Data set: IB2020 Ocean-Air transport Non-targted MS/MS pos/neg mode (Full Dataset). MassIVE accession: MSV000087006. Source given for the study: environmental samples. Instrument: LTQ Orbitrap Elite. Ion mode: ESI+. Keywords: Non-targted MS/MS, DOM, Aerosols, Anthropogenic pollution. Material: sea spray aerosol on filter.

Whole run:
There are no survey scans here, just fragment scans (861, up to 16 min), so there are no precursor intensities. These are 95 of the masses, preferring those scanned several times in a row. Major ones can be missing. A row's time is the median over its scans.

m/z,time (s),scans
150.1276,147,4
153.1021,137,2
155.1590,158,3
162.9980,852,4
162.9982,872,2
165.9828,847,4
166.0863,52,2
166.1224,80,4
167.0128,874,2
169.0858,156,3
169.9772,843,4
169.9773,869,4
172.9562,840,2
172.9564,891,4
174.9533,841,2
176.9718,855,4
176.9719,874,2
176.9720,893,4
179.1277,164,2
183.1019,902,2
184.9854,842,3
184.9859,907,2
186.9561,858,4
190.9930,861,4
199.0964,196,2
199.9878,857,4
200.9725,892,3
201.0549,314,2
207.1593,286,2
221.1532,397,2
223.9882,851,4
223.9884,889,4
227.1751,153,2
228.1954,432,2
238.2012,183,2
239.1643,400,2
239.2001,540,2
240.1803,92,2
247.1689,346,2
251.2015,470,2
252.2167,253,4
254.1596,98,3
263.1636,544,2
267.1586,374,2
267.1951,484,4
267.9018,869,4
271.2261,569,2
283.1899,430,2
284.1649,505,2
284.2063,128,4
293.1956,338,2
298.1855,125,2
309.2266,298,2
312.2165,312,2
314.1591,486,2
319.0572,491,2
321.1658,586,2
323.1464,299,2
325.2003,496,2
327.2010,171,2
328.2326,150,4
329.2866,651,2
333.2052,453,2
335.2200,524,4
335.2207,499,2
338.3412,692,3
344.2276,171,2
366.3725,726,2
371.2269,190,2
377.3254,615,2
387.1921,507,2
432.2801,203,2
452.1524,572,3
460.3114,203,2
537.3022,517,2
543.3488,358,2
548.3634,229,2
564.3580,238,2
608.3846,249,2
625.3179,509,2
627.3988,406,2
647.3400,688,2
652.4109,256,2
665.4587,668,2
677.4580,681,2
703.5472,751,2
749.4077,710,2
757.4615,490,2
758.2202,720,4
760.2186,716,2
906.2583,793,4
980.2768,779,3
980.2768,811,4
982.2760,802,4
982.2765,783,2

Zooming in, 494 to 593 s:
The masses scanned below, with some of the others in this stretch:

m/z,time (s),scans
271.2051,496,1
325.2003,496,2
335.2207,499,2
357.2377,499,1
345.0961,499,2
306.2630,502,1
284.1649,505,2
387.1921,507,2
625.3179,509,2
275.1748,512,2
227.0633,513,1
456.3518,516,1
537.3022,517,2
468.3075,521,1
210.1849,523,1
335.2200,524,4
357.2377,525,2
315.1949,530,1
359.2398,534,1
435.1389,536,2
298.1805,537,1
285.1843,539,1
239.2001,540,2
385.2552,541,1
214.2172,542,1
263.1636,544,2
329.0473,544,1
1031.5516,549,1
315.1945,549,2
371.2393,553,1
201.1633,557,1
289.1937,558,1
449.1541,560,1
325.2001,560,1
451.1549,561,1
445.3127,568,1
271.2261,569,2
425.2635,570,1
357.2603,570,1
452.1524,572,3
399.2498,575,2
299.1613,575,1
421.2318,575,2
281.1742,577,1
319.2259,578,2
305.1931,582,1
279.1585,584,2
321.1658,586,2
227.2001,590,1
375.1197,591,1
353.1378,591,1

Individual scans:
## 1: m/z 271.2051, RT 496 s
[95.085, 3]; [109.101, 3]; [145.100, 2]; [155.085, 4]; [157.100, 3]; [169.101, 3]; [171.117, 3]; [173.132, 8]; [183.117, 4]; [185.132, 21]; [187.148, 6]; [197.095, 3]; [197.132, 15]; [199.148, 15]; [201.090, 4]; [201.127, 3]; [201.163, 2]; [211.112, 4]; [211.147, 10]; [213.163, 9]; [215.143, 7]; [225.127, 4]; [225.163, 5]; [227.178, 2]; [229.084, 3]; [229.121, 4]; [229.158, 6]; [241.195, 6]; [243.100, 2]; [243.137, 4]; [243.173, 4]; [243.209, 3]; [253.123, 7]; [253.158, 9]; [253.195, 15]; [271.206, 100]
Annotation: Composition C19H27O+; not identified further. A better scan would help confirm this.
Peaks:
  m/z 95.085 C7H11+ loss of C12H16O
  m/z 109.101 C8H13+ loss of C11H14O
  m/z 145.100 C11H13+ loss of C8H14O
  m/z 155.085 C12H11+ loss of C7H16O
  m/z 157.100 C12H13+ loss of C7H14O
  m/z 169.101 C13H13+ loss of C6H14O
  m/z 171.117 C13H15+ loss of C6H12O
  m/z 173.132 C13H17+ loss of C6H10O
  m/z 183.117 C14H15+ loss of C5H12O
  m/z 185.132 C14H17+ loss of C5H10O
  m/z 187.148 C14H19+ loss of C5H8O
  m/z 197.132 C15H17+ loss of C4H10O
  m/z 199.148 C15H19+ loss of C4H8O
  m/z 201.127 C14H17O+ loss of C5H10
  m/z 201.163 C15H21+ loss of C4H6O
  m/z 211.147 C16H19+ loss of C3H8O
  m/z 213.163 C16H21+ loss of C3H6O
  m/z 215.143 C15H19O+ loss of C4H8
  m/z 225.163 C17H21+ loss of C2H6O
  m/z 227.178 C17H23+ loss of C2H4O
  m/z 229.158 C16H21O+ loss of C3H6
  m/z 241.195 C18H25+ loss of CH2O
  m/z 243.173 C17H23O+ loss of C2H4
  m/z 243.209 C18H27+ loss of CO
  m/z 253.195 C19H25+ loss of H2O
  m/z 271.206 C19H27O+ (precursor)

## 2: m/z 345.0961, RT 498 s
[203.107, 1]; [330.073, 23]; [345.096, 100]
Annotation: [M+H]+ of C18H16O7; a weak lead is Penduletin, COc1cc2oc(-c3ccc(O)cc3)c(OC)c(=O)c2c(O)c1OC or something close to it. Likely class: Flavonoids.
Peaks:
  m/z 330.073 C17H14O7+•
  m/z 345.096 C18H17O7+ (precursor)

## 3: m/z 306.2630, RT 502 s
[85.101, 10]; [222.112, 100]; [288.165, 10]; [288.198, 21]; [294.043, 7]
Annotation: Best ion formula, uncertain: C16H36NO4+. A better scan would help confirm this.

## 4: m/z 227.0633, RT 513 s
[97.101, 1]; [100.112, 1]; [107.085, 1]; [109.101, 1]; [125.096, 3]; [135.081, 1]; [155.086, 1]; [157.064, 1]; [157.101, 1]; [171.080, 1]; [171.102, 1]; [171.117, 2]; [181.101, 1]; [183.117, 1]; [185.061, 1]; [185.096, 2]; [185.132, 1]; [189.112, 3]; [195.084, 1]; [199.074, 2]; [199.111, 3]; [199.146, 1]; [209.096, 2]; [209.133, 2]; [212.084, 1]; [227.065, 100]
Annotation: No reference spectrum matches. No formula scored well.

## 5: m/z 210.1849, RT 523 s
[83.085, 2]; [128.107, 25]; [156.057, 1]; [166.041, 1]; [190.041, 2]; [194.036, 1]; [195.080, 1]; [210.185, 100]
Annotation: Best ion formula, uncertain: C13H24NO+. This ion alone may not settle the call.
Peaks:
  m/z 83.085 C6H11+ loss of C7H13NO
  m/z 128.107 C7H14NO+ loss of C6H10
  m/z 210.185 C13H24NO+ (precursor)

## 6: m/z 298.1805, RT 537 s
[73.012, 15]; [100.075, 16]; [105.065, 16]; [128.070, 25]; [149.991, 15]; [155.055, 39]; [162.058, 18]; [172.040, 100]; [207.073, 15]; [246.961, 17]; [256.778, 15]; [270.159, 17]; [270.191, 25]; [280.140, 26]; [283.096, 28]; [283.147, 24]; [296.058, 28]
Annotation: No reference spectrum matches. No formula scored well. Fragments with one fitting formula: 105.065 C3H9N2O2+, 100.075 C5H10NO+.

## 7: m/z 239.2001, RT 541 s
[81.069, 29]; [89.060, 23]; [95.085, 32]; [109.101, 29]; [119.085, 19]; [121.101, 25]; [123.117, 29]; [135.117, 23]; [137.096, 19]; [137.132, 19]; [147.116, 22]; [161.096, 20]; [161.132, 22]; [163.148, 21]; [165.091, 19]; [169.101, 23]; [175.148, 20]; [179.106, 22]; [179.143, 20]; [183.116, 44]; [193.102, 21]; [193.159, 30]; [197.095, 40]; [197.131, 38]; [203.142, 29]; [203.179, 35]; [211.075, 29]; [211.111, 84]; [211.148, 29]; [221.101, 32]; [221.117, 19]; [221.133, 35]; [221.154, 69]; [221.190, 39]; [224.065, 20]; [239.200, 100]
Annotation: Ion C15H27O2+, likely [M+H]+ of C15H26O2; structure open.

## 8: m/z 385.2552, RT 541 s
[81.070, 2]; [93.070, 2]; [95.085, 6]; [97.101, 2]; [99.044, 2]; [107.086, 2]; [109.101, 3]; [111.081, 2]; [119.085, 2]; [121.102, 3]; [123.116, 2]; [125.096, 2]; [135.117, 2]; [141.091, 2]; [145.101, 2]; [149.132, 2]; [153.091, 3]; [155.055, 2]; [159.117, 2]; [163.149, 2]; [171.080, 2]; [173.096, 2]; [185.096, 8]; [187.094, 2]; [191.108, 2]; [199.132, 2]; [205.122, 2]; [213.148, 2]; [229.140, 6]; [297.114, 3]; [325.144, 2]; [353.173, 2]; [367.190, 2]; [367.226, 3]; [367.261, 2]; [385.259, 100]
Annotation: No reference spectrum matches. No formula scored well. Fragments with one fitting formula: 159.117 C12H15+, 149.132 C11H17+, 145.101 C11H13+, 125.096 C8H13O+, 123.116 C9H15+, 119.085 C9H11+, 111.081 C7H11O+, 109.101 C8H13+, 99.044 C5H7O2+, 97.101 C7H13+, 95.085 C7H11+, 93.070 C7H9+, 81.070 C6H9+.

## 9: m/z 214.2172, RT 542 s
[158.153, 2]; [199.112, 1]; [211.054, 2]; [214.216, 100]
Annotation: Best ion formula, uncertain: C13H28NO+.

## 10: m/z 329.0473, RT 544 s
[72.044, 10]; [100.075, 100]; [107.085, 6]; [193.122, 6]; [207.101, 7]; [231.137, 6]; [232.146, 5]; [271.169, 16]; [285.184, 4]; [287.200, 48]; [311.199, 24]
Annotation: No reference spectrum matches. No formula scored well. Fragments with one fitting formula: 107.085 C8H11+, 100.075 C5H10NO+, 72.044 C3H6NO+.

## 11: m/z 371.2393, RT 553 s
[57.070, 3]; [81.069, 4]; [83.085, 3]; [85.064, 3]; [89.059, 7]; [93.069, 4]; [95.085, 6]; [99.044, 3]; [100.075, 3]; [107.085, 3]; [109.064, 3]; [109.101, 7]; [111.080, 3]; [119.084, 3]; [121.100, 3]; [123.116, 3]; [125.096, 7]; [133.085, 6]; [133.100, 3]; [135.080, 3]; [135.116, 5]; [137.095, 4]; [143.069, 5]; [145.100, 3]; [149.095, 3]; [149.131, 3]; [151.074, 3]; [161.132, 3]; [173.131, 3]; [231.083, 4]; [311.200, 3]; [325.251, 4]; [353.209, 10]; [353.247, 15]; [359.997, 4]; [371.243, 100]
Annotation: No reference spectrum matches. No formula scored well. Fragments with one fitting formula: 161.132 C12H17+, 135.080 C9H11O+, 133.085 C6H13O3+, 125.096 C8H13O+, 111.080 C7H11O+, 109.101 C8H13+, 109.064 C7H9O+, 100.075 C5H10NO+, 99.044 C5H7O2+, 95.085 C7H11+, 89.059 C4H9O2+, 85.064 C5H9O+, 83.085 C6H11+, 81.069 C6H9+.

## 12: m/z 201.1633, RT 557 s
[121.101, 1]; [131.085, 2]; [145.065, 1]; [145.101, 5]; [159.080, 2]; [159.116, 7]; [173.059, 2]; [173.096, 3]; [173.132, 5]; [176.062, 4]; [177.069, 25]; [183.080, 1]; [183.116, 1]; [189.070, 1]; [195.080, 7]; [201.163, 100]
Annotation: Composition C15H21+; not identified further.

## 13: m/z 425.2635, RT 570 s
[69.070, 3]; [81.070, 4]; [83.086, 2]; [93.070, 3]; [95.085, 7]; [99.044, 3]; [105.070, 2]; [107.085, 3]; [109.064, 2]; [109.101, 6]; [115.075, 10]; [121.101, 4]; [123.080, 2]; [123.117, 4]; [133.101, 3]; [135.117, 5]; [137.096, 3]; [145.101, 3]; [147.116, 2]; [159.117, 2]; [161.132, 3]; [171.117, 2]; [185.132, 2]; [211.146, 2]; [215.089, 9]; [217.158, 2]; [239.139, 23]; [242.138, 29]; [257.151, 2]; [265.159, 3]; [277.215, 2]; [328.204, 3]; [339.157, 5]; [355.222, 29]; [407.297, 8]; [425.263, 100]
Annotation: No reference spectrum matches. Candidate ion formulas, none certain: C22H37N2O6+, score 0.89. The first would be C22H36N2O6 as [M+H]+. Under C22H37N2O6+: assigned ions: 355.222 C18H31N2O5+, 277.215 C18H29O2+, 242.138 C12H20NO4+, 239.139 C12H19N2O3+, 217.158 C15H21O+, 185.132 C14H17+, 171.117 C13H15+, 161.132 C12H17+, 159.117 C12H15+, 147.116 C11H15+, 145.101 C11H13+, 137.096 C9H13O+, 135.117 C10H15+, 133.101 C10H13+, 123.117 C9H15+, 123.080 C8H11O+, 121.101 C9H13+, 115.075 C6H11O2+, 109.101 C8H13+, 109.064 C7H9O+, 107.085 C8H11+, 105.070 C8H9+, 99.044 C5H7O2+, 95.085 C7H11+, 93.070 C7H9+, 83.086 C6H11+, 81.070 C6H9+, 69.070 C5H9+.

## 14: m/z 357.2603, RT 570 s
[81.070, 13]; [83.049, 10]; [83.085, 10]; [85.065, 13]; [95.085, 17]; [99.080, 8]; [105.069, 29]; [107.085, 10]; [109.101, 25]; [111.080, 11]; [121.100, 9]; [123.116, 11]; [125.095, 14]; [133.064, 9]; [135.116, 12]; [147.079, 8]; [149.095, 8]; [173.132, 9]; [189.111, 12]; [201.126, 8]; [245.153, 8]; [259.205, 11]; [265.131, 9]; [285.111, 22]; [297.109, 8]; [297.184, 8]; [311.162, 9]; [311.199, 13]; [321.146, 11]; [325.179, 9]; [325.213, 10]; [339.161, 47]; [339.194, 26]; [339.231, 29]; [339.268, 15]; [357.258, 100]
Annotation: Composition C18H38NaO5+; not identified further. This ion alone may not settle the call.

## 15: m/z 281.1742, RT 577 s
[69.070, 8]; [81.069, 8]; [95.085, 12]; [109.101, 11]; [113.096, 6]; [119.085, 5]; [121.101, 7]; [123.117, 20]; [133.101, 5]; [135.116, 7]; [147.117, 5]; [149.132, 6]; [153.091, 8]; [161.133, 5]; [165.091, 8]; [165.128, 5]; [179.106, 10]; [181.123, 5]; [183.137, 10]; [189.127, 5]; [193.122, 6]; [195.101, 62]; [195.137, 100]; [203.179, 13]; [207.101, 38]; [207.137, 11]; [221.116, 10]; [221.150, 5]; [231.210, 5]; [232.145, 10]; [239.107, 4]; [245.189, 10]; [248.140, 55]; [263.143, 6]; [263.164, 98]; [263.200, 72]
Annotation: Ion C16H25O4+, likely [M+H]+ of C16H24O4; structure open.
Peaks:
  m/z 69.070 C5H9+
  m/z 81.069 C6H9+
  m/z 95.085 C7H11+ loss of C9H14O4
  m/z 109.101 C8H13+ loss of C8H12O4
  m/z 113.096 C7H13O+ loss of C9H12O3
  m/z 119.085 C9H11+ loss of C7H14O4
  m/z 121.101 C9H13+ loss of C7H12O4
  m/z 123.117 C9H15+ loss of C7H10O4
  m/z 133.101 C10H13+ loss of C6H12O4
  m/z 135.116 C10H15+ loss of C6H10O4
  m/z 147.117 C11H15+ loss of C5H10O4
  m/z 149.132 C11H17+ loss of C5H8O4
  m/z 153.091 C9H13O2+ loss of C7H12O2
  m/z 161.133 C12H17+ loss of C4H8O4
  m/z 165.091 C10H13O2+ loss of C6H12O2
  m/z 179.106 C11H15O2+ loss of C5H10O2
  m/z 181.123 C11H17O2+ loss of C5H8O2
  m/z 183.137 C11H19O2+ loss of C5H6O2
  m/z 189.127 C13H17O+ loss of C3H8O3
  m/z 193.122 C12H17O2+ loss of C4H8O2
  m/z 195.101 C11H15O3+ loss of C5H10O
  m/z 195.137 C12H19O2+ loss of C4H6O2
  m/z 203.179 C15H23+ loss of CH2O4
  m/z 207.101 C12H15O3+ loss of C4H10O
  m/z 207.137 C13H19O2+ loss of C3H6O2
  m/z 221.116 C13H17O3+ loss of C3H8O
  m/z 232.145 C15H20O2+•
  m/z 248.140 C15H20O3+•
  m/z 263.164 C16H23O3+ loss of H2O

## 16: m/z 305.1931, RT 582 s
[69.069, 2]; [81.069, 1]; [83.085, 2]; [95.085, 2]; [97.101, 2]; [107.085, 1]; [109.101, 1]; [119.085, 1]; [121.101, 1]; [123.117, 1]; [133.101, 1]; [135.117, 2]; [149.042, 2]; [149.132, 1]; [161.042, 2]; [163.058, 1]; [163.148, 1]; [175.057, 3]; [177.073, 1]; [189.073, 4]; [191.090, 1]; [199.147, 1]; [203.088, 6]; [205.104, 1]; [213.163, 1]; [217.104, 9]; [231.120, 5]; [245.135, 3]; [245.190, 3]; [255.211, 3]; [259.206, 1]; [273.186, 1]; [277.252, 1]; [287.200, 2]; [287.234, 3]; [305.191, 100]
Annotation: Best ion formula, uncertain: C19H29OS+.
Peaks:
  m/z 69.069 C5H9+
  m/z 81.069 C6H9+
  m/z 83.085 C6H11+
  m/z 95.085 C7H11+
  m/z 97.101 C7H13+
  m/z 107.085 C8H11+ loss of C11H18OS
  m/z 109.101 C8H13+ loss of C11H16OS
  m/z 119.085 C9H11+ loss of C10H18OS
  m/z 121.101 C9H13+ loss of C10H16OS
  m/z 123.117 C9H15+ loss of C10H14OS
  m/z 133.101 C10H13+ loss of C9H16OS
  m/z 135.117 C10H15+ loss of C9H14OS
  m/z 149.042 C9H9S+ loss of C10H20O
  m/z 149.132 C11H17+ loss of C8H12OS
  m/z 161.042 C10H9S+ loss of C9H20O
  m/z 163.148 C12H19+ loss of C7H10OS
  m/z 175.057 C11H11S+ loss of C8H18O
  m/z 177.073 C11H13S+ loss of C8H16O
  m/z 189.073 C12H13S+ loss of C7H16O
  m/z 199.147 C15H19+ loss of C4H10OS
  m/z 203.088 C13H15S+ loss of C6H14O
  m/z 205.104 C13H17S+ loss of C6H12O
  m/z 213.163 C16H21+ loss of C3H8OS
  m/z 217.104 C14H17S+ loss of C5H12O
  m/z 231.120 C15H19S+ loss of C4H10O
  m/z 245.135 C16H21S+ loss of C3H8O
  m/z 245.190 C17H25O+ loss of C2H4S
  m/z 255.211 C19H27+ loss of H2OS
  m/z 259.206 C18H27O+ loss of CH2S
  m/z 305.191 C19H29OS+ (precursor)

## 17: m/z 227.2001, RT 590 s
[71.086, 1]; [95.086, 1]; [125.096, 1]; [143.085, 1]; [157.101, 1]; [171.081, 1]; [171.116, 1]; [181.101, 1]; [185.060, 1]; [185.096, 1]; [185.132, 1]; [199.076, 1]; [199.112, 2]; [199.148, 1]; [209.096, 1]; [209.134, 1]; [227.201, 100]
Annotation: Composition C14H27O2+; not identified further. A better scan would help confirm this.

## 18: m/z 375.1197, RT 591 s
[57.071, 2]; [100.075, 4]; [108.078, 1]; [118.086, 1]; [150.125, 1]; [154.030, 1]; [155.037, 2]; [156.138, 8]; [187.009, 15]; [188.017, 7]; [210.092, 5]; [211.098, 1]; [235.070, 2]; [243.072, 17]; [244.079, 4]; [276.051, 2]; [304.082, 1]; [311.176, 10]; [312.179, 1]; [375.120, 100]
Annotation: Best ion formula, uncertain: C14H28N2NaO2S3+.
Peaks:
  m/z 57.071 C4H9+
  m/z 100.075 C5H10NO+
  m/z 108.078 C5H11NNa+
  m/z 118.086 C5H12NO2+
  m/z 150.125 C8H17NNa+
  m/z 154.030 C5H9NNaOS+
  m/z 156.138 C9H18NO+
  m/z 188.017 C5H11NNaOS2+ loss of C9H17NOS
  m/z 210.092 C9H17NNaOS+ loss of C5H11NOS2
  m/z 244.079 C9H19NNaOS2+ loss of C5H9NOS
  m/z 276.051 C9H19NNaOS3+ loss of C5H9NO
  m/z 304.082 C11H23NNaOS3+ loss of C3H5NO
  m/z 311.176 C14H28N2NaO2S+ loss of S2
  m/z 375.120 C14H28N2NaO2S3+ (precursor)

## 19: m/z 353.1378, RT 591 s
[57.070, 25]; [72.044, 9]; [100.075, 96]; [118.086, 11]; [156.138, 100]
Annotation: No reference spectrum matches. No formula scored well. Fragments with one fitting formula: 156.138 C9H18NO+, 118.086 C5H12NO2+, 100.075 C5H10NO+, 72.044 C3H6NO+, 57.070 C4H9+.

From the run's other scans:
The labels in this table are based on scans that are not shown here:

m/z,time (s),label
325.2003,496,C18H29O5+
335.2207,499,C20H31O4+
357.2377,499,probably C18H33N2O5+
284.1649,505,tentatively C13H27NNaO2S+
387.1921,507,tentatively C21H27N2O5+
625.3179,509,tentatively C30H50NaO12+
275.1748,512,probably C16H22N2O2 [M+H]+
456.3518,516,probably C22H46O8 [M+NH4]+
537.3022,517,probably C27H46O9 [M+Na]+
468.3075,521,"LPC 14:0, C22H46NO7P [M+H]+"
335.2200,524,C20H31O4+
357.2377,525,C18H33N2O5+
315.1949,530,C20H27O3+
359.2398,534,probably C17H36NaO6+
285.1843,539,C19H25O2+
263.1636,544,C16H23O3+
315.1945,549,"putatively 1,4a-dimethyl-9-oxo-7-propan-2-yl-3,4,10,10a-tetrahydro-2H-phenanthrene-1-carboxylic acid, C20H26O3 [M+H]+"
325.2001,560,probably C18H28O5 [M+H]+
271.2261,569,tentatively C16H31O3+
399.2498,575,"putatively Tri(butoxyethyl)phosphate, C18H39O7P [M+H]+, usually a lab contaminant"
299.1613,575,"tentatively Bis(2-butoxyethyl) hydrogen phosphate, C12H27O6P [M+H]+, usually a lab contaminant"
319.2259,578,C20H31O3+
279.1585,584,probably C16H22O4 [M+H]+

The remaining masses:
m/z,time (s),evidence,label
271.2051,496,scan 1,probably C19H27O+
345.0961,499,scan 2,"tentatively Penduletin or an isomer, C18H16O7 [M+H]+"
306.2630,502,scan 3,tentatively C16H36NO4+
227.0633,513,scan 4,unknown
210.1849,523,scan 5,tentatively C13H24NO+
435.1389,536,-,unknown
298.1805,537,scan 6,unknown
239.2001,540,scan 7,probably C15H26O2 [M+H]+
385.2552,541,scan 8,unknown
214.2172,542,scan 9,tentatively C13H28NO+
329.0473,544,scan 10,unknown
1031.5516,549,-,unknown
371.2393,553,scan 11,unknown
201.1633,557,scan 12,probably C15H21+
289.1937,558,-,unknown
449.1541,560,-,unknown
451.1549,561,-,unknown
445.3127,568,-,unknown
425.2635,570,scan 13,unknown
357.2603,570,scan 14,probably C18H38NaO5+
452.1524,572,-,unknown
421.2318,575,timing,"probably [M+Na]+ of the molecule that gives 399.2498 (putatively Tri(butoxyethyl)phosphate), usually a lab contaminant"
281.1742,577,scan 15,probably C16H24O4 [M+H]+
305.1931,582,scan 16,tentatively C19H29OS+
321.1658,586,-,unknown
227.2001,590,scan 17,probably C14H27O2+
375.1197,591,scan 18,tentatively C14H28N2NaO2S3+
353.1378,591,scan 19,unknown

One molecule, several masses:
- At 575 s, 2 masses probably come from one molecule, putatively Tri(butoxyethyl)phosphate (C18H39O7P), usually a lab contaminant: 399.2498 [M+H]+ and 421.2318 [M+Na]+.